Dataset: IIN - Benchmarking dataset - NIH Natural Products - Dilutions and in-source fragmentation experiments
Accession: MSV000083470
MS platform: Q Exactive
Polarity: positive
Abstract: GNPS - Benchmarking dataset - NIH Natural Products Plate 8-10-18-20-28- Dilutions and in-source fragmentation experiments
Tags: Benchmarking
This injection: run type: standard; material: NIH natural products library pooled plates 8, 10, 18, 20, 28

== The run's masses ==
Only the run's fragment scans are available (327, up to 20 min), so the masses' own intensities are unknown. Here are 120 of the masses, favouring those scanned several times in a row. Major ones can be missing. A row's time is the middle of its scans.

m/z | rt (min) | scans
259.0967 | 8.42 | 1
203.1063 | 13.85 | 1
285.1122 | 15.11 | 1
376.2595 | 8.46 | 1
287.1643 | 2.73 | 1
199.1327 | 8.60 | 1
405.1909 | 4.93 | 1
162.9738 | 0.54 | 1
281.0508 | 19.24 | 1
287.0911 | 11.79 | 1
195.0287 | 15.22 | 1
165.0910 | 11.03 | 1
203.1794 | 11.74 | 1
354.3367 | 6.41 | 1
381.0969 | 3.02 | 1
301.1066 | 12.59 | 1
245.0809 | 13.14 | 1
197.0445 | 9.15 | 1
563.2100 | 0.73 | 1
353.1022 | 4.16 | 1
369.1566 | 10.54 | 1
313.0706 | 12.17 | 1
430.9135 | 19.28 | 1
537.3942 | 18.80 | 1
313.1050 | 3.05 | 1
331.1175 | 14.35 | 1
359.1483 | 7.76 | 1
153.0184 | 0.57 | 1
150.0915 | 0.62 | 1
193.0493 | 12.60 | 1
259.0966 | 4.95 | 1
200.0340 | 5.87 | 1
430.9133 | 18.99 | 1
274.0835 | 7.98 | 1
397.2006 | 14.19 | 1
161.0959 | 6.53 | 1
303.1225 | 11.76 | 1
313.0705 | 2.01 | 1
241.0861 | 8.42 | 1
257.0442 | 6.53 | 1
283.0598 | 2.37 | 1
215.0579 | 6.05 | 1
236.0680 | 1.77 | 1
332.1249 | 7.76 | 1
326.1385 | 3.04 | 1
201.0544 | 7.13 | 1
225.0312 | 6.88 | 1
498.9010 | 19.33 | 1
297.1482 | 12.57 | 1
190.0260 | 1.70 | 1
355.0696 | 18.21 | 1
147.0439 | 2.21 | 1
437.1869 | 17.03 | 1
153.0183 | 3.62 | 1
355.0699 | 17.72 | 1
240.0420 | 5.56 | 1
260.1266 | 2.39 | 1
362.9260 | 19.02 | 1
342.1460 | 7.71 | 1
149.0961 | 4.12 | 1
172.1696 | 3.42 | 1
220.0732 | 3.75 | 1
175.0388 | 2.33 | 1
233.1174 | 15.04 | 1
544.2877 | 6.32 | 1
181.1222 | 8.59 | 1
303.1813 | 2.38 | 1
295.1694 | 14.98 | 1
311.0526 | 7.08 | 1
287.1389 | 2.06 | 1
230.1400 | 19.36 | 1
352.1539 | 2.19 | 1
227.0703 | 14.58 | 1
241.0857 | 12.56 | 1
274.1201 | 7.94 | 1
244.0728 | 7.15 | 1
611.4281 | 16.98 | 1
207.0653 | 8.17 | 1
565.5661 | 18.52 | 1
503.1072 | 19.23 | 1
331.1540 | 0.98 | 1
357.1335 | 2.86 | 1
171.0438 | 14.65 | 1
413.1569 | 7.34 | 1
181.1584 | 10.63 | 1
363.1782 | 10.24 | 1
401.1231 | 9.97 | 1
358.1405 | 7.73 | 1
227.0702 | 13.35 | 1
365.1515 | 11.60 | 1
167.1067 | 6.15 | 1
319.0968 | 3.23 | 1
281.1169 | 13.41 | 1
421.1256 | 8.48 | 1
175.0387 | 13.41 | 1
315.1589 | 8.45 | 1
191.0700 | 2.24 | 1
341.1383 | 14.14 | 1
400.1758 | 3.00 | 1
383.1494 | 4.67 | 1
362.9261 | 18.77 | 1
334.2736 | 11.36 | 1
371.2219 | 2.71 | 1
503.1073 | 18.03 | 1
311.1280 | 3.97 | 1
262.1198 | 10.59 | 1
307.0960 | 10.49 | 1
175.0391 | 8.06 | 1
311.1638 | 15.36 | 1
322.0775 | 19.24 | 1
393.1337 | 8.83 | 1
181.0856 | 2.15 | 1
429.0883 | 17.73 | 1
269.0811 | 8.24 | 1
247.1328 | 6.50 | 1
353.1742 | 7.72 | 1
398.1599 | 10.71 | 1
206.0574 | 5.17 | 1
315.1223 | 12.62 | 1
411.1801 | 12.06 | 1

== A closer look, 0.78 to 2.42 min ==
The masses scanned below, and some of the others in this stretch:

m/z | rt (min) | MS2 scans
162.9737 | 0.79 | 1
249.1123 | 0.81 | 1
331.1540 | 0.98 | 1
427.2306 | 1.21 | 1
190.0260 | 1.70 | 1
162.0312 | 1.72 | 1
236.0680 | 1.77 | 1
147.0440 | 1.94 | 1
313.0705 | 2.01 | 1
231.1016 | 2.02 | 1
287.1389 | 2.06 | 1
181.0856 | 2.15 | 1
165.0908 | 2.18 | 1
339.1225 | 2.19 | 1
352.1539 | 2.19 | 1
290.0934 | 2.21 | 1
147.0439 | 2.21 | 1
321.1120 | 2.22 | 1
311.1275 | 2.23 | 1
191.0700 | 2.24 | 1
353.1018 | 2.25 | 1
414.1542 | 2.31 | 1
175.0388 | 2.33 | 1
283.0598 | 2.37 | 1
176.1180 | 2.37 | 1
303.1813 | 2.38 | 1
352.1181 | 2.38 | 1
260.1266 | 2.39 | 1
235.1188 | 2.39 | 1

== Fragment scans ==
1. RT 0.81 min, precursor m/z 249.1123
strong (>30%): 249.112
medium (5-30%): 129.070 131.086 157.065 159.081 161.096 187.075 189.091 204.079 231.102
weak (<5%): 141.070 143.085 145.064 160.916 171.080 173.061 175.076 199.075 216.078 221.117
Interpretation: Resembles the [M+H-H2O]+ spectrum of 1-[3-hydroxy-2-(2-hydroxypropan-2-yl)-2,3-dihydro-1-benzofuran-5-yl]ethanone (CC(=O)c1ccc2c(c1)C(O)C(C(C)(C)O)O2, m/z 219.1016); the precursor differs by +CH2O. Ion formula C14H17O4+. Treat the relationship as a lead only.
Peaks: 129.070: C10H9+ (loss of C4H8O4); 131.086: C10H11+ (loss of C4H6O4); 141.070: C11H9+ (loss of C3H8O4); 145.064: C10H9O+ (loss of C4H8O3); 157.065: C11H9O+ (loss of C3H8O3); 159.081: C11H11O+ (loss of C3H6O3); 161.096: C11H13O+ (loss of C3H4O3); 171.080: C12H11O+ (loss of C2H6O3); 187.075: C12H11O2+ (loss of C2H6O2); 189.091: C12H13O2+ (loss of C2H4O2); 199.075: C13H11O2+; 204.079: C12H12O3+•; 216.078: C13H12O3+•; 231.102: C14H15O3+ (loss of H2O); 249.112: precursor

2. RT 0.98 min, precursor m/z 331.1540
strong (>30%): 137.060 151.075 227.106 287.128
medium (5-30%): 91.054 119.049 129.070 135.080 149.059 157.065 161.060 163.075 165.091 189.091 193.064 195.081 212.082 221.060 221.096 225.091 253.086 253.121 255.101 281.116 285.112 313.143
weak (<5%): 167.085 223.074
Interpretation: Composition C19H23O5+; not identified further. Confidence 1.00.
Peaks: 91.054: C7H7+; 119.049: C8H7O+; 129.070: C10H9+; 135.080: C9H11O+ (loss of C10H12O4); 137.060: C8H9O2+ (loss of C11H14O3); 149.059: C9H9O2+ (loss of C10H14O3); 151.075: C9H11O2+ (loss of C10H12O3); 157.065: C11H9O+ (loss of C8H14O4); 161.060: C10H9O2+ (loss of C9H14O3); 163.075: C10H11O2+ (loss of C9H12O3); 165.091: C10H13O2+ (loss of C9H10O3); 167.085: C13H11+ (loss of C6H12O5); 189.091: C12H13O2+ (loss of C7H10O3); 195.081: C14H11O+ (loss of C5H12O4); 221.096: C16H13O+; 225.091: C15H13O2+ (loss of C4H10O3); 227.106: C15H15O2+ (loss of C4H8O3); 253.086: C16H13O3+; 253.121: C17H17O2+ (loss of C2H6O3); 255.101: C16H15O3+ (loss of C3H8O2); 285.112: C17H17O4+ (loss of C2H6O); 287.128: C17H19O4+ (loss of C2H4O); 313.143: C19H21O4+ (loss of H2O)

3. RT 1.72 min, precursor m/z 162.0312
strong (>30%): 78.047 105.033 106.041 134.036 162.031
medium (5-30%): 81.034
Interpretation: Neutral losses: CO to 134.036. Fragments with one fitting formula: 81.034 C5H5O+. Candidate ion formulas, none certain: C6H9ClNO2+, score 0.20.

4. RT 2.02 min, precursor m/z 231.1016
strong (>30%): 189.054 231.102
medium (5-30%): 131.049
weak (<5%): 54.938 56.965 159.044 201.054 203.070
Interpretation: Composition C14H15O3+; not identified further. Confidence 1.00. Class: Coumarins and derivatives.
Peaks: 131.049: C9H7O+ (loss of C5H8O2); 159.044: C10H7O2+ (loss of C4H8O); 189.054: C11H9O3+ (loss of C3H6); 201.054: C12H9O3+ (loss of C2H6); 203.070: C12H11O3+ (loss of C2H4); 231.102: precursor

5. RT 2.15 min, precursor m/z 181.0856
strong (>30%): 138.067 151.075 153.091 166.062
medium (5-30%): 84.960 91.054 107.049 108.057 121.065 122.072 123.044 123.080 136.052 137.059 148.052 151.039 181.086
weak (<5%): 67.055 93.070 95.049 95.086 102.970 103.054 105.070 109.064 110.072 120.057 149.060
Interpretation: Composition C10H13O3+; not identified further. Confidence 0.97.
Peaks: 91.054: C7H7+ (loss of C3H6O3); 93.070: C7H9+ (loss of C3H4O3); 105.070: C8H9+ (loss of C2H4O3); 107.049: C7H7O+ (loss of C3H6O2); 121.065: C8H9O+ (loss of C2H4O2); 122.072: C8H10O+•; 123.044: C7H7O2+ (loss of C3H6O); 123.080: C8H11O+ (loss of C2H2O2); 136.052: C8H8O2+•; 137.059: C8H9O2+ (loss of C2H4O); 138.067: C8H10O2+•; 148.052: C9H8O2+•; 149.060: C9H9O2+ (loss of CH4O); 151.039: C8H7O3+ (loss of C2H6); 151.075: C9H11O2+ (loss of CH2O); 153.091: C9H13O2+ (loss of CO); 166.062: C9H10O3+•; 181.086: precursor

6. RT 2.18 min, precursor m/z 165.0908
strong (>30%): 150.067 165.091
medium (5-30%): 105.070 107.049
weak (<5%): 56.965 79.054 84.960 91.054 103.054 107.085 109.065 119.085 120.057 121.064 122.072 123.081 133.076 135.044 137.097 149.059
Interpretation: Composition C10H13O2+; not identified further. Confidence 1.00.
Peaks: 79.054: C6H7+ (loss of C4H6O2); 91.054: C7H7+ (loss of C3H6O2); 105.070: C8H9+ (loss of C2H4O2); 107.049: C7H7O+ (loss of C3H6O); 120.057: C8H8O+•; 121.064: C8H9O+ (loss of C2H4O); 122.072: C8H10O+•; 123.081: C8H11O+ (loss of C2H2O); 149.059: C9H9O2+ (loss of CH4); 150.067: C9H10O2+•; 165.091: precursor

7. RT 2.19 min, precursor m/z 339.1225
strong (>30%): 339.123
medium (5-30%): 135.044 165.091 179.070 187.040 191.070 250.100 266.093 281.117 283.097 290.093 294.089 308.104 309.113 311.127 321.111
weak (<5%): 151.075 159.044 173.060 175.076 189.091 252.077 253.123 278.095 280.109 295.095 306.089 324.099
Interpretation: Composition C20H19O5+; not identified further. Confidence 0.99.
Peaks: 135.044: C8H7O2+; 151.075: C9H11O2+ (loss of C11H8O3); 159.044: C10H7O2+ (loss of C10H12O3); 165.091: C10H13O2+ (loss of C10H6O3); 173.060: C11H9O2+ (loss of C9H10O3); 175.076: C11H11O2+ (loss of C9H8O3); 179.070: C10H11O3+ (loss of C10H8O2); 187.040: C11H7O3+ (loss of C9H12O2); 189.091: C12H13O2+ (loss of C8H6O3); 191.070: C11H11O3+ (loss of C9H8O2); 253.123: C17H17O2+ (loss of C3H2O3); 266.093: C17H14O3+•; 278.095: C18H14O3+•; 280.109: C18H16O3+•; 281.117: C18H17O3+ (loss of C2H2O2); 283.097: C17H15O4+ (loss of C3H4O); 290.093: C19H14O3+•; 294.089: C18H14O4+•; 306.089: C19H14O4+•; 308.104: C19H16O4+•; 309.113: C19H17O4+ (loss of CH2O); 311.127: C19H19O4+ (loss of CO); 321.111: C20H17O4+ (loss of H2O); 324.099: C19H16O5+•; 339.123: precursor

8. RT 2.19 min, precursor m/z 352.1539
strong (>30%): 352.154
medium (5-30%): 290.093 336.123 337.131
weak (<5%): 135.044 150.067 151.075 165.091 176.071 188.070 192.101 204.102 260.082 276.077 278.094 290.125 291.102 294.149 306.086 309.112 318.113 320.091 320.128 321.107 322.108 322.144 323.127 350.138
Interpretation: Composition C21H22NO4+; not identified further. Confidence 0.98.
Candidates for C21H23NO5 [M+H-H2O]+, with the chance of each: Homochelidonine, COc1ccc2c(c1OC)CN(C)C1c3cc4c(cc3CC(O)C21)OCO4, p=6%; COc1cc2c(cc1OC)C(=O)CCc1cc3c(cc1CN(C)C2)OCO3, p=6%; COc1ccc2c(c1OC)COC1(C2)c2cc3c(cc2CCN1C)OCO3, p=5%; Allocryptopine, COc1ccc2c(c1OC)CN(C)CCc1cc3c(cc1C(=O)C2)OCO3, p=3%; other, p=80%
Peaks: 135.044: C8H7O2+; 151.075: C9H11O2+; 165.091: C10H13O2+ (loss of C11H9NO2); 176.071: C10H10NO2+ (loss of C11H12O2); 188.070: C11H10NO2+ (loss of C10H12O2); 192.101: C11H14NO2+ (loss of C10H8O2); 204.102: C12H14NO2+ (loss of C9H8O2); 290.093: C19H14O3+•; 291.102: C19H15O3+ (loss of C2H7NO); 294.149: C19H20NO2+ (loss of C2H2O2); 309.112: C19H17O4+ (loss of C2H5N); 318.113: C20H16NO3+; 320.128: C20H18NO3+ (loss of CH4O); 322.108: C19H16NO4+ (loss of C2H6); 322.144: C20H20NO3+ (loss of CH2O); 323.127: C20H19O4+ (loss of CH3N); 336.123: C20H18NO4+ (loss of CH4); 337.131: C20H19NO4+•; 352.154: precursor

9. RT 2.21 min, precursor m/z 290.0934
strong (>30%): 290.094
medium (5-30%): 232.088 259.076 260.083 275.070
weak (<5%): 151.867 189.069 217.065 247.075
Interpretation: Neutral losses: CH2O to 260.083. Candidate ion formulas, none certain: C16H17ClNO2+, score 0.38.

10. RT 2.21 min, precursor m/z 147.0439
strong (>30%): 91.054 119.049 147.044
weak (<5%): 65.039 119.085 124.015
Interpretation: Composition C9H7O2+; not identified further. Confidence 1.00.
Peaks: 91.054: C7H7+ (loss of C2O2); 119.049: C8H7O+ (loss of CO); 147.044: precursor

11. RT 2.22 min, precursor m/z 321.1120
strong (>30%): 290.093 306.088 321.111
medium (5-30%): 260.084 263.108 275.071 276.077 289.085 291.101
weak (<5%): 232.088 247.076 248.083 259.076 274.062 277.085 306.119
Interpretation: Composition C20H17O4+; not identified further. Confidence 0.99.
Peaks: 275.071: C18H11O3+ (loss of C2H6O); 289.085: C19H13O3+ (loss of CH4O); 290.093: C19H14O3+•; 291.101: C19H15O3+ (loss of CH2O); 306.088: C19H14O4+•; 321.111: precursor

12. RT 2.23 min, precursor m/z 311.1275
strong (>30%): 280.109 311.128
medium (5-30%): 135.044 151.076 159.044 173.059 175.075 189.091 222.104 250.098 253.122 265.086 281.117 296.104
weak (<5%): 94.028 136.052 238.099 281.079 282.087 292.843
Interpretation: Composition C19H19O4+; not identified further. Confidence 0.99.
Peaks: 135.044: C8H7O2+ (loss of C11H12O2); 136.052: C8H8O2+•; 151.076: C9H11O2+ (loss of C10H8O2); 159.044: C10H7O2+ (loss of C9H12O2); 173.059: C11H9O2+ (loss of C8H10O2); 175.075: C11H11O2+ (loss of C8H8O2); 189.091: C12H13O2+ (loss of C7H6O2); 222.104: C16H14O+•; 238.099: C16H14O2+•; 250.098: C17H14O2+•; 253.122: C17H17O2+ (loss of C2H2O2); 265.086: C17H13O3+ (loss of C2H6O); 280.109: C18H16O3+•; 281.117: C18H17O3+ (loss of CH2O); 296.104: C18H16O4+•; 311.128: precursor

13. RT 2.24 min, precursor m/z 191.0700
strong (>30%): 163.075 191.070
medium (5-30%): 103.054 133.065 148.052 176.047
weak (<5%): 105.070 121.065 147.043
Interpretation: Composition C11H11O3+; not identified further. Confidence 1.00.
Peaks: 103.054: C8H7+ (loss of C3H4O3); 133.065: C9H9O+ (loss of C2H2O2); 148.052: C9H8O2+•; 163.075: C10H11O2+ (loss of CO); 176.047: C10H8O3+•; 191.070: precursor

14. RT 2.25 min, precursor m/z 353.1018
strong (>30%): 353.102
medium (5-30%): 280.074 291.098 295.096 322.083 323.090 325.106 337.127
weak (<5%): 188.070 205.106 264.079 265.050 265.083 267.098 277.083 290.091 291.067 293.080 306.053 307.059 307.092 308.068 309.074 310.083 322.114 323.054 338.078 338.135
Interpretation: Composition C20H17O6+; not identified further. Confidence 0.99.
Peaks: 265.050: C16H9O4+ (loss of C4H8O2); 280.074: C17H12O4+•; 293.080: C18H13O4+ (loss of C2H4O2); 295.096: C18H15O4+ (loss of C2H2O2); 306.053: C18H10O5+•; 307.059: C18H11O5+ (loss of C2H6O); 322.083: C19H14O5+•; 323.054: C18H11O6+ (loss of C2H6); 323.090: C19H15O5+ (loss of CH2O); 325.106: C19H17O5+ (loss of CO); 338.078: C19H14O6+•; 353.102: precursor

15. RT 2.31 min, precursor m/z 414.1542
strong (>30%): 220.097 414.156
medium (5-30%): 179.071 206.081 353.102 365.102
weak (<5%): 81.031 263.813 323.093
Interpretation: Noscapine, C22H23NO7, [M+H]+, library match (level 2). SMILES COc1ccc2c(c1OC)C(=O)OC2C1c2c(cc3c(c2OC)OCO3)CCN1C.
Peaks: 179.071: C10H11O3+; 206.081: C11H12NO3+; 220.097: C12H14NO3+ (loss of C10H10O4); 353.102: C20H17O6+ (loss of C2H7NO); 365.102: C21H17O6+; 414.156: precursor

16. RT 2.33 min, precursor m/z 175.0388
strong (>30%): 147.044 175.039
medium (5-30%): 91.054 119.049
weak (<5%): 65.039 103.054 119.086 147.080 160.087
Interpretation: Composition C10H7O3+; not identified further. Confidence 1.00.
Peaks: 91.054: C7H7+ (loss of C3O3); 119.049: C8H7O+ (loss of C2O2); 147.044: C9H7O2+ (loss of CO); 175.039: precursor

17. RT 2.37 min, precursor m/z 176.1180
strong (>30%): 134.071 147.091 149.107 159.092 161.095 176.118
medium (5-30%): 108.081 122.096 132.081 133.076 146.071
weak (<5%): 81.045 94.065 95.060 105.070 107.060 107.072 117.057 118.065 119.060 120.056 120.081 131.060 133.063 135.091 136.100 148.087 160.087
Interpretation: Composition C10H14N3+; not identified further. Confidence 1.00.
Peaks: 105.070: C8H9+ (loss of C2H5N3); 107.060: C6H7N2+ (loss of C4H7N); 108.081: C7H10N+ (loss of C3H4N2); 120.056: C6H6N3+ (loss of C4H8); 122.096: C8H12N+ (loss of C2H2N2); 132.081: C9H10N+ (loss of CH4N2); 133.076: C8H9N2+ (loss of C2H5N); 134.071: C7H8N3+ (loss of C3H6); 135.091: C8H11N2+ (loss of C2H3N); 146.071: C8H8N3+ (loss of C2H6); 147.091: C9H11N2+ (loss of CH3N); 149.107: C9H13N2+ (loss of HCN); 159.092: C10H11N2+ (loss of NH3); 160.087: C9H10N3+ (loss of CH4); 161.095: C9H11N3+•; 176.118: precursor

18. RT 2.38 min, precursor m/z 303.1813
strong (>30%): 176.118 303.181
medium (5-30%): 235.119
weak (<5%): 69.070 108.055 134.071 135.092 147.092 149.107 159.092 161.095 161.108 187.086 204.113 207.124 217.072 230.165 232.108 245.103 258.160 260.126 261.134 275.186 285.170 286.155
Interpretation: Tentative: Aurantiamine (C16H22N4O2, [M+H]+), C=CC(C)(C)c1[nH]cnc1C=C1NC(=O)C(C(C)C)NC1=O, or a close isomer. The isomer C=CC(C)(C)c1[nH]cnc1Cc1[nH]c(=O)c(C(C)C)nc1O fits about as well.
Peaks: 69.070: C5H9+; 108.055: C5H6N3+ (loss of C11H17NO2); 134.071: C7H8N3+ (loss of C9H15NO2); 135.092: C8H11N2+ (loss of C8H12N2O2); 147.092: C9H11N2+ (loss of C7H12N2O2); 149.107: C9H13N2+ (loss of C7H10N2O2); 159.092: C10H11N2+ (loss of C6H12N2O2); 161.108: C10H13N2+ (loss of C6H10N2O2); 176.118: C10H14N3+ (loss of C6H9NO2); 187.086: C11H11N2O+ (loss of C5H12N2O); 204.113: C11H14N3O+ (loss of C5H9NO); 207.124: C10H15N4O+ (loss of C6H8O); 217.072: C10H9N4O2+ (loss of C6H14); 230.165: C14H20N3+ (loss of C2H3NO2); 235.119: C11H15N4O2+ (loss of C5H8); 245.103: C12H13N4O2+ (loss of C4H10); 258.160: C15H20N3O+ (loss of CH3NO); 260.126: C13H16N4O2+•; 261.134: C13H17N4O2+ (loss of C3H6); 303.181: precursor

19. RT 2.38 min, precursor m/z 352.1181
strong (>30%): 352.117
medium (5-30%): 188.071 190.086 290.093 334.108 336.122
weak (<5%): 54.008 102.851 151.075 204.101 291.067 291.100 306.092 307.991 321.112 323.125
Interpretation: Tentative composition C20H18NO5+. Confidence 0.77.
Peaks: 151.075: C9H11O2+; 188.071: C11H10NO2+ (loss of C9H8O3); 190.086: C11H12NO2+ (loss of C9H6O3); 204.101: C12H14NO2+ (loss of C8H4O3); 290.093: C19H14O3+•; 291.100: C19H15O3+ (loss of CH3NO2); 334.108: C20H16NO4+ (loss of H2O); 352.117: precursor

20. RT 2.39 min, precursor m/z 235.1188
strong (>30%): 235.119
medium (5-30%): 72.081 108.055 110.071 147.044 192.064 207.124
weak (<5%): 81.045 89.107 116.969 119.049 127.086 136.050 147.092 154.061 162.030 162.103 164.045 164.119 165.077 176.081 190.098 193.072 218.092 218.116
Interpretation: Composition C11H15N4O2+; not identified further. Confidence 0.99.
Peaks: 72.081: C4H10N+ (loss of C7H5N3O2); 81.045: C4H5N2+ (loss of C7H10N2O2); 108.055: C5H6N3+ (loss of C6H9NO2); 110.071: C5H8N3+ (loss of C6H7NO2); 127.086: C6H11N2O+ (loss of C5H4N2O); 136.050: C6H6N3O+ (loss of C5H9NO); 147.044: C9H7O2+ (loss of C2H8N4); 154.061: C6H8N3O2+ (loss of C5H7N); 162.030: C7H4N3O2+ (loss of C4H11N); 162.103: C9H12N3+ (loss of C2H3NO2); 164.045: C7H6N3O2+ (loss of C4H9N); 164.119: C9H14N3+ (loss of C2HNO2); 165.077: C7H9N4O+ (loss of C4H6O); 190.098: C10H12N3O+ (loss of CH3NO); 192.064: C8H8N4O2+•; 193.072: C8H9N4O2+ (loss of C3H6); 207.124: C10H15N4O+ (loss of CO); 218.092: C11H12N3O2+ (loss of NH3); 235.119: precursor

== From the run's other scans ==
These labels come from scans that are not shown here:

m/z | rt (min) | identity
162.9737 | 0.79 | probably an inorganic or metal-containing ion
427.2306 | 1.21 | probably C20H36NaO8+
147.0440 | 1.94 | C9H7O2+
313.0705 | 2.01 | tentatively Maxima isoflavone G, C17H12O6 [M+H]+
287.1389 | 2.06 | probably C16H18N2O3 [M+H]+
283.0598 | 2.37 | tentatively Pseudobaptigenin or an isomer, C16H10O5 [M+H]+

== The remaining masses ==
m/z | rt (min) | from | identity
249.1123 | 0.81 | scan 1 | C14H17O4+
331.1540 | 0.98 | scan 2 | C19H23O5+
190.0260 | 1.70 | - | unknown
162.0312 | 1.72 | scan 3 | unknown
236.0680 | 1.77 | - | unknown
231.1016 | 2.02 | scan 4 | C14H15O3+
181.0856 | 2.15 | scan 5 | C10H13O3+
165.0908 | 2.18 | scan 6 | C10H13O2+
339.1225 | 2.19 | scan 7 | C20H19O5+
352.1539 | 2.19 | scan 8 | C21H22NO4+
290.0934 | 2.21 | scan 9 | unknown
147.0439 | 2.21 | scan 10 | C9H7O2+
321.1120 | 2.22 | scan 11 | C20H17O4+
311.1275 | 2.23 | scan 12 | C19H19O4+
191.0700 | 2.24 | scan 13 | C11H11O3+
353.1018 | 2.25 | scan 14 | C20H17O6+
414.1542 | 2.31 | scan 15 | putatively Noscapine, C22H23NO7 [M+H]+
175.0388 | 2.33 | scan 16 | C10H7O3+
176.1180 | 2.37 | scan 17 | C10H14N3+
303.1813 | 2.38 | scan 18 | tentatively Aurantiamine or an isomer, C16H22N4O2 [M+H]+
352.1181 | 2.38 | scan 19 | tentatively C20H18NO5+
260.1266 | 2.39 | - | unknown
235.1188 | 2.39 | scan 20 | C11H15N4O2+